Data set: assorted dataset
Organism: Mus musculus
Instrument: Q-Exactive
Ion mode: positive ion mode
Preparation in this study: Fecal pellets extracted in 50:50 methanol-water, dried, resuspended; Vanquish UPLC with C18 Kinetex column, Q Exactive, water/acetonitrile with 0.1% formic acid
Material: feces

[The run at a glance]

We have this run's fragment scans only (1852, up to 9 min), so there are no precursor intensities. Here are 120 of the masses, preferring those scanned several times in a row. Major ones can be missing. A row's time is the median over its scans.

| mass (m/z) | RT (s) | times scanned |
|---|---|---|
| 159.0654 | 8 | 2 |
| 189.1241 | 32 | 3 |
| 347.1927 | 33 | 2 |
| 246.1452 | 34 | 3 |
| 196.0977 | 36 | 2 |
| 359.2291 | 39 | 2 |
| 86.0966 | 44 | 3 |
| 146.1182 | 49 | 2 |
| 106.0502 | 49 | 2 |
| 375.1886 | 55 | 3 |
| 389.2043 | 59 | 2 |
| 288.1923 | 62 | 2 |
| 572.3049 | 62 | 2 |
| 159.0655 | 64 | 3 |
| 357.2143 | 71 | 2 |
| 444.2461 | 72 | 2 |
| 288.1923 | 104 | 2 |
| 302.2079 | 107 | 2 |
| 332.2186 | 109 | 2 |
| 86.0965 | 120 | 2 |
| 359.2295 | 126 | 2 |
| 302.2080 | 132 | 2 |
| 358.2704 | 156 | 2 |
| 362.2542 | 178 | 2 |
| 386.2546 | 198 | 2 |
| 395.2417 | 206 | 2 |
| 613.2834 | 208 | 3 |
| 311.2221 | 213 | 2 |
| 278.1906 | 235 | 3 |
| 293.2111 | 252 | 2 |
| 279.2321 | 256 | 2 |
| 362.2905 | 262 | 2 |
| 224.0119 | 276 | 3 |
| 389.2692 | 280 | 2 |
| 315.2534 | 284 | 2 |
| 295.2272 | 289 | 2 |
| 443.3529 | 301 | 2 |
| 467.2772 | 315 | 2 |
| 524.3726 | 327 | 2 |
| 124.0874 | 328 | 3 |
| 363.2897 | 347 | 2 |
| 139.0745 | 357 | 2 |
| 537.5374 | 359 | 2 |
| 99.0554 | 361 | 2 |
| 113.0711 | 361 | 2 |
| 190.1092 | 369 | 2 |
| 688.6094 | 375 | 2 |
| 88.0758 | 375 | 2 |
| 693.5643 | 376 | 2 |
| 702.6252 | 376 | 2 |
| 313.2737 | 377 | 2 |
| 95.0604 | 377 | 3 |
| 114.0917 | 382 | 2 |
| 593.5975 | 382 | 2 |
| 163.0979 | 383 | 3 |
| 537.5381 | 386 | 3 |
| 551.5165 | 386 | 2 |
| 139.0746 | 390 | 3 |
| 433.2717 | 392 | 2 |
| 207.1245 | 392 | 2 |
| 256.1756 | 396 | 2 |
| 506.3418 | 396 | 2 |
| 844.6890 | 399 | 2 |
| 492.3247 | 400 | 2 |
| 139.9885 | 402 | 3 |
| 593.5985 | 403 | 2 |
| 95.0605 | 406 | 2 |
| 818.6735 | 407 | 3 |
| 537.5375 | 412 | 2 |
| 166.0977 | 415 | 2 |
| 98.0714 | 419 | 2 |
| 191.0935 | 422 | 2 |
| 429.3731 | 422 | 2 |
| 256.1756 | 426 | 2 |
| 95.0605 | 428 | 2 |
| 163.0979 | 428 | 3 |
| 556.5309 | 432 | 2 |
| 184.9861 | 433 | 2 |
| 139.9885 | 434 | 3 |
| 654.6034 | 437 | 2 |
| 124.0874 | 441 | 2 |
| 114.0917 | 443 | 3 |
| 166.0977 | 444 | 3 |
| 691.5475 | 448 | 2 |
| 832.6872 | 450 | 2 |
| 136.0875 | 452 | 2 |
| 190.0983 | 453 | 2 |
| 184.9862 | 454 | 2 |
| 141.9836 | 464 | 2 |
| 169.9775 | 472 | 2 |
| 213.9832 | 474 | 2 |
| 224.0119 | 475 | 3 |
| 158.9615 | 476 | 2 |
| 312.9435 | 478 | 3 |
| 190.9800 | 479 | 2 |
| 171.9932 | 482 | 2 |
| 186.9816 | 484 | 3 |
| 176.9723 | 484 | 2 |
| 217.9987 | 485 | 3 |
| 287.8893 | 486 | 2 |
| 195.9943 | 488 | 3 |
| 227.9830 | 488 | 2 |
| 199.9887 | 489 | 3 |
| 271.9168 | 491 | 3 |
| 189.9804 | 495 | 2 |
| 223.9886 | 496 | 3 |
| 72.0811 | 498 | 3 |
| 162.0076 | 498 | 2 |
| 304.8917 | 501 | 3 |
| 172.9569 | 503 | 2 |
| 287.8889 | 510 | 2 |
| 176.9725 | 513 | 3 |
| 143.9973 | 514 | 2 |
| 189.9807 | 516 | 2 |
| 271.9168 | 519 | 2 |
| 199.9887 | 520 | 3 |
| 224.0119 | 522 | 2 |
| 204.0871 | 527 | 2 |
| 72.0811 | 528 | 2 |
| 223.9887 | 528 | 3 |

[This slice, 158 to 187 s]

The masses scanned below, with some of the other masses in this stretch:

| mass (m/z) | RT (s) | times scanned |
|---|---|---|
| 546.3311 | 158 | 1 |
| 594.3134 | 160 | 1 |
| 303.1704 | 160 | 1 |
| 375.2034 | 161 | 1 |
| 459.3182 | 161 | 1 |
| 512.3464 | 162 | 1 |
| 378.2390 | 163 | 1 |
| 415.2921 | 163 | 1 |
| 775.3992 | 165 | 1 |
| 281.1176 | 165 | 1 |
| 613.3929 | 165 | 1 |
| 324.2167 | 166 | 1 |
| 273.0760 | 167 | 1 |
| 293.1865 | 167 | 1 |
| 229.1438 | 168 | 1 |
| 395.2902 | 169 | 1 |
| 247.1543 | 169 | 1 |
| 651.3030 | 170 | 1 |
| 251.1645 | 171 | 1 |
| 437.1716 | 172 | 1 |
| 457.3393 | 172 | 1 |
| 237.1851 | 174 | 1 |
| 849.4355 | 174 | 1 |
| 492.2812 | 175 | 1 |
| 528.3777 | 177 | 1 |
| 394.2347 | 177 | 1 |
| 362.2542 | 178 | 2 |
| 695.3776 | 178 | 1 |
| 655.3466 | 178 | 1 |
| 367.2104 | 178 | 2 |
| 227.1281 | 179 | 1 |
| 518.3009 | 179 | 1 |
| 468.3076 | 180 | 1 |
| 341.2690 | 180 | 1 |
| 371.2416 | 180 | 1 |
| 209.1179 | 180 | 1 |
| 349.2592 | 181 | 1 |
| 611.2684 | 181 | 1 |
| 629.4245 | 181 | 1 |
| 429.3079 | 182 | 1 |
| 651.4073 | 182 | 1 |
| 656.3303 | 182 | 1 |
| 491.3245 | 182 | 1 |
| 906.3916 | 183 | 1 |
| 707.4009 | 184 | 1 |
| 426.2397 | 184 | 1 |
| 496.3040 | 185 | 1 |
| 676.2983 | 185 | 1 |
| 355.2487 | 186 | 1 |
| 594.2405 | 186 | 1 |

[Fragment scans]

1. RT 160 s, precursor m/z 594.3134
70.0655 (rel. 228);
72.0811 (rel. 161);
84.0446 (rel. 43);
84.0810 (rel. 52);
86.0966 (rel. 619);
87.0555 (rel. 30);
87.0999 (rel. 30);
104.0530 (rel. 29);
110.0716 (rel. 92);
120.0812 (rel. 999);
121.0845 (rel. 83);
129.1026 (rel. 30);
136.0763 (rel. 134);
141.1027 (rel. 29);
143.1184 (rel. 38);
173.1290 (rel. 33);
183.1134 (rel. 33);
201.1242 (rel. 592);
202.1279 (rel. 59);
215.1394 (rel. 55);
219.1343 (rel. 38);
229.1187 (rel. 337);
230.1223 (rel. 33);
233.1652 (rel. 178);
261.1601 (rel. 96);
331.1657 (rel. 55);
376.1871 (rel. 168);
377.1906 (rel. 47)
[M+H]+ of C28H43N5O9; a weak lead is CC(C)CC(NC(=O)C(NC(=O)C(N)CCC(=O)O)C(C)C)C(=O)NC(Cc1ccccc1)C(=O)NC(CO)C(=O)O or something close to it. (p = 0.53). Likely class: Polypeptides.
Peak formulas, by exact mass: m/z 70.0655 C4H8N+; m/z 72.0811 C4H10N+; m/z 84.0446 C4H6NO+; m/z 84.0810 C5H10N+; m/z 86.0966 C5H12N+; m/z 110.0716 C5H8N3+; m/z 120.0812 C8H10N+; m/z 136.0763 C8H10NO+; m/z 201.1242 C9H17N2O3+; m/z 215.1394 C10H19N2O3+; m/z 229.1187 C10H17N2O4+; m/z 233.1652 C14H21N2O+; m/z 261.1601 C15H21N2O2+; m/z 331.1657 C18H23N2O4+; m/z 376.1871 C19H26N3O5+

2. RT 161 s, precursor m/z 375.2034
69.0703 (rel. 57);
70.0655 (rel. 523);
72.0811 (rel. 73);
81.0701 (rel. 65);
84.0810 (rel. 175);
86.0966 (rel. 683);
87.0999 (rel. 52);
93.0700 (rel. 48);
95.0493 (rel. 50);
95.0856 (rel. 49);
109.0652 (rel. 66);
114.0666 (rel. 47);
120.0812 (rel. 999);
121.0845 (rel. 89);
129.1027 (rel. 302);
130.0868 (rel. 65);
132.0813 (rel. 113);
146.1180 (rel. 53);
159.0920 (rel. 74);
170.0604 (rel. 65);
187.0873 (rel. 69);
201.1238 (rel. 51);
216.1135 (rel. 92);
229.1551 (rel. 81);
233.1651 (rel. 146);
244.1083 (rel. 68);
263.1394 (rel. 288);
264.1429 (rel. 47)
Best ion formula, uncertain: C19H27N4O4+. (p = 0.53).
Peak formulas, by exact mass: m/z 69.0703 C5H9+; m/z 70.0655 C4H8N+; m/z 72.0811 C4H10N+; m/z 81.0701 C6H9+; m/z 84.0810 C5H10N+; m/z 86.0966 C5H12N+; m/z 93.0700 C7H9+; m/z 95.0493 C6H7O+; m/z 95.0856 C7H11+; m/z 109.0652 C7H9O+; m/z 114.0666 C4H8N3O+; m/z 120.0812 C8H10N+; m/z 129.1027 C6H13N2O+; m/z 130.0868 C6H12NO2+; m/z 132.0813 C9H10N+; m/z 146.1180 C7H16NO2+; m/z 159.0920 C10H11N2+; m/z 170.0604 C11H8NO+; m/z 187.0873 C11H11N2O+; m/z 201.1238 C9H17N2O3+; m/z 216.1135 C12H14N3O+; m/z 229.1551 C11H21N2O3+; m/z 233.1651 C14H21N2O+; m/z 244.1083 C13H14N3O2+; m/z 263.1394 C14H19N2O3+

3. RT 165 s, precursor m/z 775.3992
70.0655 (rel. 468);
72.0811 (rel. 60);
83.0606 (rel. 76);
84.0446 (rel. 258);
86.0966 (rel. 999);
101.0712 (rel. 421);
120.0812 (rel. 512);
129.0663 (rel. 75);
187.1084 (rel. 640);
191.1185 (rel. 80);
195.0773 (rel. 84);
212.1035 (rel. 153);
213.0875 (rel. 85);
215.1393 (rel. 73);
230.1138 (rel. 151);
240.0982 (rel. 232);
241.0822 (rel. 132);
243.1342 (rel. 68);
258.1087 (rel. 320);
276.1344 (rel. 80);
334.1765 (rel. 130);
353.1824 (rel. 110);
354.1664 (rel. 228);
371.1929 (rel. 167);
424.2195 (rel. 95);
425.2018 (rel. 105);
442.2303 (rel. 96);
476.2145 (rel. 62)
Likely formula C36H54N8O11 ([M+H]+, ion C36H55N8O11+). (p = 0.87). Likely class: Polypeptides.
Peak formulas, by exact mass: m/z 70.0655 C4H8N+; m/z 72.0811 C4H10N+; m/z 83.0606 C4H7N2+; m/z 84.0446 C4H6NO+; m/z 86.0966 C5H12N+; m/z 101.0712 C4H9N2O+; m/z 120.0812 C8H10N+; m/z 129.0663 C5H9N2O2+; m/z 187.1084 C8H15N2O3+; m/z 191.1185 C11H15N2O+; m/z 195.0773 C9H11N2O3+; m/z 212.1035 C9H14N3O3+; m/z 213.0875 C9H13N2O4+; m/z 215.1393 C10H19N2O3+; m/z 230.1138 C9H16N3O4+; m/z 240.0982 C10H14N3O4+; m/z 241.0822 C10H13N2O5+; m/z 243.1342 C11H19N2O4+; m/z 258.1087 C10H16N3O5+; m/z 276.1344 C14H18N3O3+; m/z 334.1765 C17H24N3O4+; m/z 354.1664 C16H24N3O6+
Ranked candidates for C36H54N8O11 [M+H]+: 0.11 CC(C)CC(NC(=O)C(CCC(=O)O)NC(=O)C(N)CCC(N)=O)C(=O)NC(C)C(=O)NC(Cc1ccccc1)C(=O)N1CCCC1C(=O)NC(C)C(=O)O (in silico); 0.89 something else

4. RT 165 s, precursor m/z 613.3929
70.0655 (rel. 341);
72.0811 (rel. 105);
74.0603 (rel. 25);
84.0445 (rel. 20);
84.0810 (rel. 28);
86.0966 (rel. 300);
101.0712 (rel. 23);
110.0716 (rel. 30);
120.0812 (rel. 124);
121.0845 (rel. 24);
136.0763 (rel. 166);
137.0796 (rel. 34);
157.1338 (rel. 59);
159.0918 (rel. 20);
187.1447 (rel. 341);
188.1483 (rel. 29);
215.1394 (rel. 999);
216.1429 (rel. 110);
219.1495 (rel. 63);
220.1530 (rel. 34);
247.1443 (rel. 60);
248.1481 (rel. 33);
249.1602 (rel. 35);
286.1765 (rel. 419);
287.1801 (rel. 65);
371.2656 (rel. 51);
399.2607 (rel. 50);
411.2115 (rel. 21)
[M+H]+ of C29H52N6O8; a weak lead is CCC(C)C(NC(=O)C(N)C(C)O)C(=O)NC(CC(C)C)C(=O)NC(C)C(=O)N1CCCC1C(=O)NC(C(=O)O)C(C)C or something close to it. (p = 0.52).
Peak formulas, by exact mass: m/z 70.0655 C4H8N+; m/z 72.0811 C4H10N+; m/z 86.0966 C5H12N+; m/z 120.0812 C8H10N+; m/z 136.0763 C8H10NO+; m/z 157.1338 C8H17N2O+; m/z 187.1447 C9H19N2O2+; m/z 215.1394 C10H19N2O3+; m/z 219.1495 C13H19N2O+; m/z 247.1443 C14H19N2O2+; m/z 286.1765 C13H24N3O4+; m/z 371.2656 C18H35N4O4+; m/z 399.2607 C19H35N4O5+

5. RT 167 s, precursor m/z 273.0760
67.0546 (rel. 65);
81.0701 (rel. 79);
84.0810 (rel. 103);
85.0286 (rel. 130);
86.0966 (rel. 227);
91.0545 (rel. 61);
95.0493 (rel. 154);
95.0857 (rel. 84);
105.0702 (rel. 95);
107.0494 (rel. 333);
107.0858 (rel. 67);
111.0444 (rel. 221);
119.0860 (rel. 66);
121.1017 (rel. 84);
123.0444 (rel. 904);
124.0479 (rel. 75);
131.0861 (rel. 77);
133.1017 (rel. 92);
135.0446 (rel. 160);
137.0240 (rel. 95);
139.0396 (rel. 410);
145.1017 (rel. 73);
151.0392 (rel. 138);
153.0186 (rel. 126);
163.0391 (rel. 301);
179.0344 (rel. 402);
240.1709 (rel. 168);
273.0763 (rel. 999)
Small ions: 139.0396 C7H7O3+, 131.0861 C10H11+, 123.0444 C7H7O2+, 119.0860 C9H11+, 111.0444 C6H7O2+, 107.0494 C7H7O+, 105.0702 C8H9+, 95.0493 C6H7O+, 91.0545 C7H7+, 86.0966 C5H12N+, 85.0286 C4H5O2+, 84.0810 C5H10N+, 67.0546 C5H7+. No formula scored well. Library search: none.

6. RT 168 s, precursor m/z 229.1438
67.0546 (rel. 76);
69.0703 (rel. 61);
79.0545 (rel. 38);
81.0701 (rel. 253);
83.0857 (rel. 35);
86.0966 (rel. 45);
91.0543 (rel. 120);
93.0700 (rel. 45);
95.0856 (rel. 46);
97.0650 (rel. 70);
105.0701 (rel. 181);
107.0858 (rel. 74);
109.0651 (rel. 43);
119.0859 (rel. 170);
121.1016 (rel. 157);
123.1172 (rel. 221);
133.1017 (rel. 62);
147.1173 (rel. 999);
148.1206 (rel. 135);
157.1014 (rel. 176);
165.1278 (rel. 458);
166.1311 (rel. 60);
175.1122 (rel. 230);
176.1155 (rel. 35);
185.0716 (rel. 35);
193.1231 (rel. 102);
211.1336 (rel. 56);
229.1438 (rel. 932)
Ion formula C12H21O4+; adduct and structure open. (p = 1.00).
Peak formulas, by exact mass: m/z 67.0546 C5H7+; m/z 69.0703 C5H9+; m/z 81.0701 C6H9+; m/z 91.0543 C7H7+; m/z 93.0700 C7H9+; m/z 95.0856 C7H11+; m/z 97.0650 C6H9O+; m/z 105.0701 C8H9+; m/z 107.0858 C8H11+; m/z 109.0651 C7H9O+; m/z 119.0859 C9H11+; m/z 121.1016 C9H13+; m/z 123.1172 C9H15+; m/z 133.1017 C10H13+; m/z 147.1173 C11H15+; m/z 157.1014 C12H13+; m/z 165.1278 C11H17O+; m/z 175.1122 C12H15O+; m/z 193.1231 C12H17O2+; m/z 211.1336 C12H19O3+; m/z 229.1438 precursor

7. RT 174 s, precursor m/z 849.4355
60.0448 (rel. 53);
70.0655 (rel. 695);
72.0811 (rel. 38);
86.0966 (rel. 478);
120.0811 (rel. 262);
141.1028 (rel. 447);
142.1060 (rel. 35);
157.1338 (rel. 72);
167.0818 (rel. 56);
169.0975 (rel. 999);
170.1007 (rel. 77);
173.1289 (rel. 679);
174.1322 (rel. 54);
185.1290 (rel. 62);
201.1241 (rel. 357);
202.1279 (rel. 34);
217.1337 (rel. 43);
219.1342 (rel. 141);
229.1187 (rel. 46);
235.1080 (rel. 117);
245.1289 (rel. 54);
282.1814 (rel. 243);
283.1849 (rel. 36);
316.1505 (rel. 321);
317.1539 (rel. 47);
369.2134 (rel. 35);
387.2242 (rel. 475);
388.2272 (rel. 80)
Ion formula C39H61N8O13+; adduct and structure open. (p = 0.95). Likely class: Polypeptides.
Peak formulas, by exact mass: m/z 60.0448 C2H6NO+; m/z 70.0655 C4H8N+; m/z 86.0966 C5H12N+; m/z 120.0811 C8H10N+; m/z 141.1028 C7H13N2O+; m/z 157.1338 C8H17N2O+; m/z 167.0818 C8H11N2O2+; m/z 169.0975 C8H13N2O2+; m/z 173.1289 C8H17N2O2+; m/z 185.1290 C9H17N2O2+; m/z 201.1241 C9H17N2O3+; m/z 217.1337 C13H17N2O+; m/z 219.1342 C9H19N2O4+; m/z 229.1187 C10H17N2O4+; m/z 235.1080 C12H15N2O3+; m/z 245.1289 C14H17N2O2+; m/z 282.1814 C14H24N3O3+; m/z 316.1505 C13H22N3O6+

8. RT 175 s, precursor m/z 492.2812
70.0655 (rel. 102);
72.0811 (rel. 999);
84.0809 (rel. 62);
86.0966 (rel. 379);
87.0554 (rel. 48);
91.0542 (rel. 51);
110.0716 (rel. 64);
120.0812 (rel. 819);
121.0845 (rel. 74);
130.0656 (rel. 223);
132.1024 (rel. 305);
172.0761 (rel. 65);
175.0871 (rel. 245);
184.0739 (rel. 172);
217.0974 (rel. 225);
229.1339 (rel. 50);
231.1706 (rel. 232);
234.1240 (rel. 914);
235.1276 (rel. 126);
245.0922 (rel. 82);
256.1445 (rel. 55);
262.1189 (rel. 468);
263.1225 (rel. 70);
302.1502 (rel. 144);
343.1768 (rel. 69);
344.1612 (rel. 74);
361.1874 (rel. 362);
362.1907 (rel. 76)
Likely formula C24H37N5O6 ([M+H]+, ion C24H38N5O6+). (p = 0.98). Likely class: Polypeptides.
Peak formulas, by exact mass: m/z 70.0655 C4H8N+; m/z 72.0811 C4H10N+; m/z 84.0809 C5H10N+; m/z 86.0966 C5H12N+; m/z 87.0554 C3H7N2O+; m/z 91.0542 C7H7+; m/z 110.0716 C5H8N3+; m/z 120.0812 C8H10N+; m/z 130.0656 C9H8N+; m/z 132.1024 C6H14NO2+; m/z 172.0761 C11H10NO+; m/z 175.0871 C10H11N2O+; m/z 217.0974 C12H13N2O2+; m/z 229.1339 C14H17N2O+; m/z 231.1706 C11H23N2O3+; m/z 234.1240 C12H16N3O2+; m/z 245.0922 C13H13N2O3+; m/z 256.1445 C15H18N3O+; m/z 262.1189 C13H16N3O3+; m/z 302.1502 C16H20N3O3+; m/z 343.1768 C18H23N4O3+; m/z 344.1612 C18H22N3O4+; m/z 361.1874 C18H25N4O4+
Ranked candidates for C24H37N5O6 [M+H]+: 0.13 CC(C)CC(NC(=O)C(NC(=O)C(Cc1ccccc1)NC(=O)C(N)CC(N)=O)C(C)C)C(=O)O (in silico); 0.05 CCC(C)C(NC(=O)C(NC(=O)C(Cc1ccccc1)NC(=O)C(N)CC(N)=O)C(C)C)C(=O)O (in silico); 0.82 something else

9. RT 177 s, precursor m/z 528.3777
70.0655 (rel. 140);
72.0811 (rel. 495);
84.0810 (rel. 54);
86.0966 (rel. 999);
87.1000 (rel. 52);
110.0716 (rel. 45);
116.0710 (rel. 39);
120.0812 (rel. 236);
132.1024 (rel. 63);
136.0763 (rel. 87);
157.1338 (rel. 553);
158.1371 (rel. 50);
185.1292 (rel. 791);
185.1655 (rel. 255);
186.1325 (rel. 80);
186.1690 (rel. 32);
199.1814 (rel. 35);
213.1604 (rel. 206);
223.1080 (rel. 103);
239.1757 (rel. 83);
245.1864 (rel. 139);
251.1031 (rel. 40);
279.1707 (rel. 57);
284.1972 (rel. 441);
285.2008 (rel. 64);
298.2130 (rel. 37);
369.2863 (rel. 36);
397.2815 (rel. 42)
Likely formula C26H49N5O6 ([M+H]+, ion C26H50N5O6+). (p = 0.97). Likely class: Carboxylic acids and derivatives.
Peak formulas, by exact mass: m/z 70.0655 C4H8N+; m/z 72.0811 C4H10N+; m/z 84.0810 C5H10N+; m/z 86.0966 C5H12N+; m/z 110.0716 C5H8N3+; m/z 120.0812 C8H10N+; m/z 132.1024 C6H14NO2+; m/z 136.0763 C8H10NO+; m/z 157.1338 C8H17N2O+; m/z 185.1292 C9H17N2O2+; m/z 185.1655 C10H21N2O+; m/z 213.1604 C11H21N2O2+; m/z 223.1080 C11H15N2O3+; m/z 239.1757 C13H23N2O2+; m/z 245.1864 C12H25N2O3+; m/z 251.1031 C12H15N2O4+; m/z 279.1707 C15H23N2O3+; m/z 284.1972 C14H26N3O3+; m/z 397.2815 C20H37N4O4+

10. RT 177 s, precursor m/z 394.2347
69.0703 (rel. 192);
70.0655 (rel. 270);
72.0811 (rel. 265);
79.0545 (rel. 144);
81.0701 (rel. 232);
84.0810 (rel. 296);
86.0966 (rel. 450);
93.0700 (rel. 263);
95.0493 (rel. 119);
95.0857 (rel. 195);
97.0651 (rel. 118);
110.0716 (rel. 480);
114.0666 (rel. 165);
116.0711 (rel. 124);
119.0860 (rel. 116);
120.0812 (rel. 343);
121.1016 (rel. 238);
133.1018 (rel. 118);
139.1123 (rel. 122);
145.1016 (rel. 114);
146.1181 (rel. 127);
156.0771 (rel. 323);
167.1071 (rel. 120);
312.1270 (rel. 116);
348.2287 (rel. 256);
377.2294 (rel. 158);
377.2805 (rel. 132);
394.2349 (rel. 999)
Level 4: C20H31N3O5 | [M+H]+.
Peak formulas, by exact mass: m/z 69.0703 C5H9+; m/z 70.0655 C4H8N+; m/z 72.0811 C4H10N+; m/z 79.0545 C6H7+; m/z 81.0701 C6H9+; m/z 84.0810 C5H10N+; m/z 86.0966 C5H12N+; m/z 93.0700 C7H9+; m/z 95.0493 C6H7O+; m/z 95.0857 C7H11+; m/z 97.0651 C6H9O+; m/z 110.0716 C5H8N3+; m/z 114.0666 C4H8N3O+; m/z 116.0711 C5H10NO2+; m/z 119.0860 C9H11+; m/z 120.0812 C8H10N+; m/z 121.1016 C9H13+; m/z 133.1018 C10H13+; m/z 139.1123 C9H15O+; m/z 145.1016 C11H13+; m/z 146.1181 C7H16NO2+; m/z 156.0771 C6H10N3O2+; m/z 167.1071 C10H15O2+; m/z 348.2287 C19H30N3O3+; m/z 394.2349 precursor

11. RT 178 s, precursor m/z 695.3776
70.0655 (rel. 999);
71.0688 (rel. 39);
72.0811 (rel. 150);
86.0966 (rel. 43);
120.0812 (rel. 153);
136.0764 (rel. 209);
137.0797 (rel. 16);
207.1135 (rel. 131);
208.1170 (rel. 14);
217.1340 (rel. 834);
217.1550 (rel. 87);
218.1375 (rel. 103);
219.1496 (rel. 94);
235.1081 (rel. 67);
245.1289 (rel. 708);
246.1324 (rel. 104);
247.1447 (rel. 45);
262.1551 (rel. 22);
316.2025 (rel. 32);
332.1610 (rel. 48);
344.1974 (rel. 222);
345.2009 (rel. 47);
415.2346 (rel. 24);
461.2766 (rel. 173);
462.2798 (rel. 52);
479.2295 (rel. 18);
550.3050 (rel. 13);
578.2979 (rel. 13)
Likely formula C36H50N6O8 ([M+H]+, ion C36H51N6O8+). (p = 0.98). Likely class: Polypeptides.
Peak formulas, by exact mass: m/z 70.0655 C4H8N+; m/z 72.0811 C4H10N+; m/z 86.0966 C5H12N+; m/z 120.0812 C8H10N+; m/z 136.0764 C8H10NO+; m/z 207.1135 C11H15N2O2+; m/z 217.1340 C13H17N2O+; m/z 217.1550 C10H21N2O3+; m/z 219.1496 C13H19N2O+; m/z 235.1081 C12H15N2O3+; m/z 245.1289 C14H17N2O2+; m/z 247.1447 C14H19N2O2+; m/z 332.1610 C17H22N3O4+; m/z 344.1974 C19H26N3O3+; m/z 461.2766 C24H37N4O5+
Ranked candidates for C36H50N6O8 [M+H]+: 0.23 CC(NC(=O)C(N)Cc1ccc(O)cc1)C(=O)N1CCCC1C(=O)NC(Cc1ccccc1)C(=O)NC(C(=O)NC(C(=O)O)C(C)C)C(C)C (in silico); 0.77 something else

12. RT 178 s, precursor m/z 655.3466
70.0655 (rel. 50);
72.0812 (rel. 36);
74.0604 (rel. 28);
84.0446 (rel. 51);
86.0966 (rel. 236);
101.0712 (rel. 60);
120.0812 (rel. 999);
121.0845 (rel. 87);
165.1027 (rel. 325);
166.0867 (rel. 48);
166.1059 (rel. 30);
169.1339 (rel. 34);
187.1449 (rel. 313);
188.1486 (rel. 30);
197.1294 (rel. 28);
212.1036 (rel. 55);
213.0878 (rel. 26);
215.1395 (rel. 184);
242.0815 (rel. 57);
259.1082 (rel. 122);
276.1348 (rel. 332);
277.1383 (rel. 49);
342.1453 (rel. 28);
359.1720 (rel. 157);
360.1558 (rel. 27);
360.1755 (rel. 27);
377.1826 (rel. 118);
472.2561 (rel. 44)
Likely formula C33H46N6O8 ([M+H]+, ion C33H47N6O8+). (p = 0.94).
Peak formulas, by exact mass: m/z 70.0655 C4H8N+; m/z 84.0446 C4H6NO+; m/z 86.0966 C5H12N+; m/z 101.0712 C4H9N2O+; m/z 120.0812 C8H10N+; m/z 165.1027 C9H13N2O+; m/z 166.0867 C9H12NO2+; m/z 187.1449 C9H19N2O2+; m/z 212.1036 C9H14N3O3+; m/z 215.1395 C10H19N2O3+; m/z 242.0815 C14H12NO3+; m/z 259.1082 C14H15N2O3+; m/z 276.1348 C14H18N3O3+; m/z 377.1826 C18H25N4O5+; m/z 472.2561 C24H34N5O5+

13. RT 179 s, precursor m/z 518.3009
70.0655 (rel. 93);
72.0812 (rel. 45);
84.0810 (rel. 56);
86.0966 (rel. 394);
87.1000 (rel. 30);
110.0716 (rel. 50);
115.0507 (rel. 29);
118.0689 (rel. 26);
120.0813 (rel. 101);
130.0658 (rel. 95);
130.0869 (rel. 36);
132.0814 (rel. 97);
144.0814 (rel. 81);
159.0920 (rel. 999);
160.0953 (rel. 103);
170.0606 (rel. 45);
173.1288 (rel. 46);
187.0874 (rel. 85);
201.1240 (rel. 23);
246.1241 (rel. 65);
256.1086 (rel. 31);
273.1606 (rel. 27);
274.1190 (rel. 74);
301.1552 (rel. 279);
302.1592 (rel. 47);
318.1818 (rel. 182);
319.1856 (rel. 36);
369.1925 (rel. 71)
Likely formula C26H39N5O6 ([M+H]+, ion C26H40N5O6+). (p = 0.98). Likely class: Polypeptides.
Peak formulas, by exact mass: m/z 70.0655 C4H8N+; m/z 72.0812 C4H10N+; m/z 84.0810 C5H10N+; m/z 86.0966 C5H12N+; m/z 110.0716 C5H8N3+; m/z 120.0813 C8H10N+; m/z 130.0658 C9H8N+; m/z 132.0814 C9H10N+; m/z 144.0814 C10H10N+; m/z 159.0920 C10H11N2+; m/z 170.0606 C11H8NO+; m/z 173.1288 C8H17N2O2+; m/z 187.0874 C11H11N2O+; m/z 246.1241 C13H16N3O2+; m/z 274.1190 C14H16N3O3+; m/z 301.1552 C17H21N2O3+; m/z 318.1818 C17H24N3O3+; m/z 369.1925 C20H25N4O3+

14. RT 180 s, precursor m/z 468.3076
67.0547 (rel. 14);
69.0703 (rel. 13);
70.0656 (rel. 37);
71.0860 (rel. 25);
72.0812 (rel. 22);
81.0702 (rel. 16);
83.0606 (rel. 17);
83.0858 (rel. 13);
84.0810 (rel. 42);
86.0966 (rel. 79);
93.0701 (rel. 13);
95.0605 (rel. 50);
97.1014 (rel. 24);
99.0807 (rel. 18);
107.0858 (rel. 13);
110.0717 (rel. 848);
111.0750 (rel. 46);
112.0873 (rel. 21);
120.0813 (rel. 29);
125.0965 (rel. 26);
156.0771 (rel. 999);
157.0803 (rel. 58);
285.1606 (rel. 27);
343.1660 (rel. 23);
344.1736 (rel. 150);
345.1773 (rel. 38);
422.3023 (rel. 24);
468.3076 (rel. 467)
Likely formula C24H41N3O6 ([M+H]+, ion C24H42N3O6+). (p = 0.93). Likely class: Carboxylic acids and derivatives.
Peak formulas, by exact mass: m/z 84.0810 C5H10N+; m/z 86.0966 C5H12N+; m/z 95.0605 C5H7N2+; m/z 110.0717 C5H8N3+; m/z 156.0771 C6H10N3O2+; m/z 468.3076 precursor

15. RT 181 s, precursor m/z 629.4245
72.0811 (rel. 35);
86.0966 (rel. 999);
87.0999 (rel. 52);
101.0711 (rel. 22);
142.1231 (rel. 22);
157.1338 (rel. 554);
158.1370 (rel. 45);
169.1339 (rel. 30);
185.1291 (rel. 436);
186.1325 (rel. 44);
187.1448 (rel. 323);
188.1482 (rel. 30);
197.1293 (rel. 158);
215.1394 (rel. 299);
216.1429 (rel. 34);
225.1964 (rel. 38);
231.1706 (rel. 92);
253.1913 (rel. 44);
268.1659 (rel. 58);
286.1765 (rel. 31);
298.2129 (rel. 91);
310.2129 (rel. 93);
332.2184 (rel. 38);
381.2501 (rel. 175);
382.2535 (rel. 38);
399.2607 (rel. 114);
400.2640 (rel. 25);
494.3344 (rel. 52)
Likely formula C30H56N6O8 ([M+H]+, ion C30H57N6O8+). (p = 0.98).
Peak formulas, by exact mass: m/z 86.0966 C5H12N+; m/z 157.1338 C8H17N2O+; m/z 185.1291 C9H17N2O2+; m/z 187.1448 C9H19N2O2+; m/z 197.1293 C10H17N2O2+; m/z 215.1394 C10H19N2O3+; m/z 231.1706 C11H23N2O3+; m/z 253.1913 C14H25N2O2+; m/z 268.1659 C13H22N3O3+; m/z 298.2129 C15H28N3O3+; m/z 310.2129 C16H28N3O3+; m/z 399.2607 C19H35N4O5+; m/z 494.3344 C25H44N5O5+

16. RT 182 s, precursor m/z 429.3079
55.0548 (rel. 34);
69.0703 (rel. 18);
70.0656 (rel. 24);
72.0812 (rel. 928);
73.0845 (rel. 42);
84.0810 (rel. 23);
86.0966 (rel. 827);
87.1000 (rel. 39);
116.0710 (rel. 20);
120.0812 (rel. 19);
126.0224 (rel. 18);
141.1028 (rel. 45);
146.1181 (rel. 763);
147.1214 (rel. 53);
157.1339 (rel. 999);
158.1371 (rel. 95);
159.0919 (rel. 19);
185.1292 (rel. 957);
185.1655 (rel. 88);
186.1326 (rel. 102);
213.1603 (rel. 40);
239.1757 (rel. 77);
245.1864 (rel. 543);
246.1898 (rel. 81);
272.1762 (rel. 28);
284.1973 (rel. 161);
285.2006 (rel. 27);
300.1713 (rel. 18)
Likely formula C21H40N4O5 ([M+H]+, ion C21H41N4O5+). (p = 0.97). Likely class: Polypeptides.
Peak formulas, by exact mass: m/z 72.0812 C4H10N+; m/z 86.0966 C5H12N+; m/z 141.1028 C7H13N2O+; m/z 146.1181 C7H16NO2+; m/z 157.1339 C8H17N2O+; m/z 185.1292 C9H17N2O2+; m/z 185.1655 C10H21N2O+; m/z 239.1757 C13H23N2O2+; m/z 245.1864 C12H25N2O3+; m/z 284.1973 C14H26N3O3+

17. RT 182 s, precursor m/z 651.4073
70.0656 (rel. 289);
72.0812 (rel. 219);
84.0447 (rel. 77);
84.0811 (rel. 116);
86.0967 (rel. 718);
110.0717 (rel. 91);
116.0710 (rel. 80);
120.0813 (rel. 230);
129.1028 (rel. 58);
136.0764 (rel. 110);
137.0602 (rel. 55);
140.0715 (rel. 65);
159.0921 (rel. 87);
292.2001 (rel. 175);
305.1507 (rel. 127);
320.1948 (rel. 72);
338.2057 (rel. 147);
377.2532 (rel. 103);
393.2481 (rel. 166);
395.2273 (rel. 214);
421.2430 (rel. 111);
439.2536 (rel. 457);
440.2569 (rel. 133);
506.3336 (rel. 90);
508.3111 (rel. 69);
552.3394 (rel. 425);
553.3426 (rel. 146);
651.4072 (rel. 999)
Elutes with scan 15, and the two masses fit one molecule, C30H56N6O8, as [M+H]+ there and [M+Na]+ here. So this ion is probably C30H56N6NaO8+.
Peak formulas, by exact mass: m/z 70.0656 C4H8N+; m/z 72.0812 C4H10N+; m/z 84.0447 C4H6NO+; m/z 84.0811 C5H10N+; m/z 86.0967 C5H12N+; m/z 110.0717 C5H8N3+; m/z 116.0710 C5H10NO2+; m/z 120.0813 C8H10N+; m/z 129.1028 C6H13N2O+; m/z 136.0764 C8H10NO+; m/z 137.0602 C8H9O2+; m/z 140.0715 C7H10NO2+; m/z 159.0921 C10H11N2+; m/z 292.2001 C14H27N3NaO2+; m/z 508.3111 C23H43N5NaO6+; m/z 651.4072 precursor

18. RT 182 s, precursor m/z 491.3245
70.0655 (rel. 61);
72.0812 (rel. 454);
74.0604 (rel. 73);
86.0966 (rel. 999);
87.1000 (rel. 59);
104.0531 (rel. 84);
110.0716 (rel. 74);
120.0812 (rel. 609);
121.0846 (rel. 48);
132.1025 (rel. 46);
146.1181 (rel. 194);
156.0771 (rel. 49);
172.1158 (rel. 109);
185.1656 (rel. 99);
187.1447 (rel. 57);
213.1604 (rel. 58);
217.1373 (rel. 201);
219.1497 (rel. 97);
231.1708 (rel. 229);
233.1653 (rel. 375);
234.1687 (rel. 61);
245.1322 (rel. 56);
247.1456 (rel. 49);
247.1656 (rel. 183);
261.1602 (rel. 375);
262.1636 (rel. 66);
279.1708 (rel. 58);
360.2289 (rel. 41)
Likely formula C26H42N4O5 ([M+H]+, ion C26H43N4O5+). (p = 0.95). Likely class: Polypeptides.
Peak formulas, by exact mass: m/z 70.0655 C4H8N+; m/z 72.0812 C4H10N+; m/z 74.0604 C3H8NO+; m/z 86.0966 C5H12N+; m/z 110.0716 C5H8N3+; m/z 120.0812 C8H10N+; m/z 132.1025 C6H14NO2+; m/z 146.1181 C7H16NO2+; m/z 156.0771 C6H10N3O2+; m/z 185.1656 C10H21N2O+; m/z 187.1447 C9H19N2O2+; m/z 213.1604 C11H21N2O2+; m/z 219.1497 C13H19N2O+; m/z 231.1708 C11H23N2O3+; m/z 233.1653 C14H21N2O+; m/z 245.1322 C19H17+; m/z 247.1456 C14H19N2O2+; m/z 247.1656 C11H23N2O4+; m/z 261.1602 C15H21N2O2+; m/z 279.1708 C15H23N2O3+; m/z 360.2289 C20H30N3O3+

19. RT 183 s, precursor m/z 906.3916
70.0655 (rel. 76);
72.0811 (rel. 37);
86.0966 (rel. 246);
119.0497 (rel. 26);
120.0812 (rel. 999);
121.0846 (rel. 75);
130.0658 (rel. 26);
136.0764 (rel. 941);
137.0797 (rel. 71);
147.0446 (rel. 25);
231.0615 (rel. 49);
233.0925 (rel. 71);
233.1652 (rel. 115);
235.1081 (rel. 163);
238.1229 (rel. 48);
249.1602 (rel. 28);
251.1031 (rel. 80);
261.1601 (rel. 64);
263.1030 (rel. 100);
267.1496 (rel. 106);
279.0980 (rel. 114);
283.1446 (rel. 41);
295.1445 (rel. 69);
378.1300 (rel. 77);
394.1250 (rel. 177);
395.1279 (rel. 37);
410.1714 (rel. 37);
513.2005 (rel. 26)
Small ions: 136.0764 C8H10NO+, 120.0812 C8H10N+, 86.0966 C5H12N+, 70.0655 C4H8N+. No formula scored well. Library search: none.

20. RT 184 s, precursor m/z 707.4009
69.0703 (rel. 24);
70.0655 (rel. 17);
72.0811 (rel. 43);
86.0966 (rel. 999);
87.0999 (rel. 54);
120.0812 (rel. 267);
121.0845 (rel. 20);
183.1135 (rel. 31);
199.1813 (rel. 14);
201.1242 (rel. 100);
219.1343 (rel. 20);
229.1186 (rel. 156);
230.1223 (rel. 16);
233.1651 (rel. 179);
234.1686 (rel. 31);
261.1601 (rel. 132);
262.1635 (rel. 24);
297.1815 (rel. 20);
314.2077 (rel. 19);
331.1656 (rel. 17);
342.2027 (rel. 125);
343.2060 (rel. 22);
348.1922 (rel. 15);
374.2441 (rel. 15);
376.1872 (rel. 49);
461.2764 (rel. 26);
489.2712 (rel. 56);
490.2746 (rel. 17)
Likely formula C34H54N6O10 ([M+H]+, ion C34H55N6O10+). (p = 0.96). Likely class: Carboxylic acids and derivatives.
Peak formulas, by exact mass: m/z 72.0811 C4H10N+; m/z 86.0966 C5H12N+; m/z 120.0812 C8H10N+; m/z 201.1242 C9H17N2O3+; m/z 229.1186 C10H17N2O4+; m/z 233.1651 C14H21N2O+; m/z 261.1601 C15H21N2O2+; m/z 342.2027 C16H28N3O5+; m/z 376.1872 C19H26N3O5+

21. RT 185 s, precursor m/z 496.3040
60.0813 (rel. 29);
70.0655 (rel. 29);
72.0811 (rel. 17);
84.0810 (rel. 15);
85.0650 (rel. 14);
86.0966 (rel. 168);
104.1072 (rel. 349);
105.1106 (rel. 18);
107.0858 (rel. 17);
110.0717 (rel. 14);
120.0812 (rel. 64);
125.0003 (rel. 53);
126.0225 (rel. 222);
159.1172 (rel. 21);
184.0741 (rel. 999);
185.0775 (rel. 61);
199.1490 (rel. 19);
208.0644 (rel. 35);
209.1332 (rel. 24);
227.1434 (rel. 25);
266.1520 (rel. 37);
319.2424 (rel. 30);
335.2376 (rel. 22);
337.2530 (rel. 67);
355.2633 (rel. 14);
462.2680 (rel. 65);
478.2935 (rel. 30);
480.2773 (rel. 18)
Likely formula C23H46NO8P ([M+H]+, ion C23H47NO8P+). (p = 0.96). Likely class: Glycerophospholipids.
Peak formulas, by exact mass: m/z 86.0966 C5H12N+; m/z 104.1072 C5H14NO+; m/z 120.0812 C8H10N+; m/z 125.0003 C2H6O4P+; m/z 184.0741 C5H15NO4P+

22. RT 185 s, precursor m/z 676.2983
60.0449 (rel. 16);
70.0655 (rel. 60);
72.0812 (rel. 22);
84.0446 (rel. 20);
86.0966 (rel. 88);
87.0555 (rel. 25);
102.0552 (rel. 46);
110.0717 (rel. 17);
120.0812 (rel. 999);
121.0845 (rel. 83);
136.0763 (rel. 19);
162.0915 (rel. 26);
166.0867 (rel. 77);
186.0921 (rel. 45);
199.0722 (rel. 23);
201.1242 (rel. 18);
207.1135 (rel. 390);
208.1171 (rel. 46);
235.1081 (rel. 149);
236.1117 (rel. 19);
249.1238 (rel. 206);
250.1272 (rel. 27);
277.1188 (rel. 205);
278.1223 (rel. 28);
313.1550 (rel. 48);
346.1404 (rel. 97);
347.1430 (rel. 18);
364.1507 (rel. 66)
Likely formula C35H41N5O9 ([M+H]+, ion C35H42N5O9+). (p = 0.99).
Peak formulas, by exact mass: m/z 70.0655 C4H8N+; m/z 86.0966 C5H12N+; m/z 102.0552 C4H8NO2+; m/z 120.0812 C8H10N+; m/z 166.0867 C9H12NO2+; m/z 186.0921 C12H12NO+; m/z 207.1135 C11H15N2O2+; m/z 235.1081 C12H15N2O3+; m/z 249.1238 C13H17N2O3+; m/z 277.1188 C14H17N2O4+; m/z 313.1550 C18H21N2O3+; m/z 346.1404 C17H20N3O5+; m/z 364.1507 C17H22N3O6+
Ranked candidates for C35H41N5O9 [M+H]+: 0.19 NC(Cc1ccccc1)C(=O)NC(CCC(=O)O)C(=O)NC(CO)C(=O)NC(Cc1ccccc1)C(=O)NC(Cc1ccccc1)C(=O)O (in silico); 0.03 NC(CO)C(=O)NC(Cc1ccccc1)C(=O)NC(CCC(=O)O)C(=O)NC(Cc1ccccc1)C(=O)NC(Cc1ccccc1)C(=O)O (in silico); 0.78 something else

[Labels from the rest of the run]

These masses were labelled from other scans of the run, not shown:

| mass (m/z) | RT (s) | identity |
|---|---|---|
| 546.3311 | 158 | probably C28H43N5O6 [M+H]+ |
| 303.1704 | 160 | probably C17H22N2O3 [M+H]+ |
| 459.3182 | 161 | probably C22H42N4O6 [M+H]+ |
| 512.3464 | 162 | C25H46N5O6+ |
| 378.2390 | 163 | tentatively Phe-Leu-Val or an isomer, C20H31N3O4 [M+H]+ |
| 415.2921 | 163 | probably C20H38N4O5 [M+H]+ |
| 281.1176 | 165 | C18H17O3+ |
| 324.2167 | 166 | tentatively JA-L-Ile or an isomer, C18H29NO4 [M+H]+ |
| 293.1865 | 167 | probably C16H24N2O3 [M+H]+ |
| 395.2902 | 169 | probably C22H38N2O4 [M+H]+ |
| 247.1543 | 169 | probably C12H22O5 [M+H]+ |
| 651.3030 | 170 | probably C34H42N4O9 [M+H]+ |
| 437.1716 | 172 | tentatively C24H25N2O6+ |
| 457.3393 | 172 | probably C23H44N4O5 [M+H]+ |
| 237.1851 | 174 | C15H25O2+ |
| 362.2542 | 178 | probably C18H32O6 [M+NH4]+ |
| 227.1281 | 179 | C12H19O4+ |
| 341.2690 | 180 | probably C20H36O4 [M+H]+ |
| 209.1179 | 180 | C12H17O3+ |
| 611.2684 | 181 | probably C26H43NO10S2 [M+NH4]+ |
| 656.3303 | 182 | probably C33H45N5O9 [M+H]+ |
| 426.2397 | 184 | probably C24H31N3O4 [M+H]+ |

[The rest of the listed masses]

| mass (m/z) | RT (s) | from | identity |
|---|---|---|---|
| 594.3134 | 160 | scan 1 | tentatively CC(C)CC(NC(=O)C(NC(=O)C(N)CCC(=O)O)C(C)C)C(=O)NC(Cc1ccccc1)C(=O)NC(CO)C(=O)O or an isomer, C28H43N5O9 [M+H]+ |
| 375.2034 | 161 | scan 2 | tentatively C19H27N4O4+ |
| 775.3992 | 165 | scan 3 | probably C36H54N8O11 [M+H]+ |
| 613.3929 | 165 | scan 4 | tentatively CCC(C)C(NC(=O)C(N)C(C)O)C(=O)NC(CC(C)C)C(=O)NC(C)C(=O)N1CCCC1C(=O)NC(C(=O)O)C(C)C or an isomer, C29H52N6O8 [M+H]+ |
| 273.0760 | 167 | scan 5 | unknown |
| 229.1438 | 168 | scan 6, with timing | probably [M+H-H2O]+ of the molecule that gives 247.1543 (C12H22O5) |
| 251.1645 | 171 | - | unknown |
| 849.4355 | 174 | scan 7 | C39H61N8O13+ |
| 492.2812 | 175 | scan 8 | probably C24H37N5O6 [M+H]+ |
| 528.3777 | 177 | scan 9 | probably C26H49N5O6 [M+H]+ |
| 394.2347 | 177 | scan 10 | probably C20H31N3O5 [M+H]+ |
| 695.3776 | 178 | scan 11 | probably C36H50N6O8 [M+H]+ |
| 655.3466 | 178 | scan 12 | probably C33H46N6O8 [M+H]+ |
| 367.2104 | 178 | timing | probably [M+Na]+ of the molecule that gives 362.2542 (C18H32O6) |
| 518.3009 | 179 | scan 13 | probably C26H39N5O6 [M+H]+ |
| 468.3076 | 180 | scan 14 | probably C24H41N3O6 [M+H]+ |
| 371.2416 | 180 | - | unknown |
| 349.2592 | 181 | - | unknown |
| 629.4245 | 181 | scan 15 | probably C30H56N6O8 [M+H]+ |
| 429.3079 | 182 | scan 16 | probably C21H40N4O5 [M+H]+ |
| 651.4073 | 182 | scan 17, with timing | probably [M+Na]+ of the molecule that gives 629.4245 (C30H56N6O8) |
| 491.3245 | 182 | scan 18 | probably C26H42N4O5 [M+H]+ |
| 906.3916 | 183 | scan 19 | unknown |
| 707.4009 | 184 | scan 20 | probably C34H54N6O10 [M+H]+ |
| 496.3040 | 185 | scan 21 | probably C23H46NO8P [M+H]+ |
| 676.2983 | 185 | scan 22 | probably C35H41N5O9 [M+H]+ |
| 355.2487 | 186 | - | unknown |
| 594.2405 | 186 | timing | probably [M+H]+ of the molecule that gives 611.2684 (C26H43NO10S2) |

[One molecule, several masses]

- At 169 s, 2 masses probably come from one molecule, C12H22O5: 247.1543 [M+H]+ and 229.1438 [M+H-H2O]+.
- At 178 s, 2 masses probably come from one molecule, C18H32O6: 362.2542 [M+NH4]+ and 367.2104 [M+Na]+.
- At 181 s, 2 masses probably come from one molecule, C26H43NO10S2: 611.2684 [M+NH4]+ and 594.2405 [M+H]+.
- At 181 s, 2 masses probably come from one molecule, C30H56N6O8: 629.4245 [M+H]+ and 651.4073 [M+Na]+.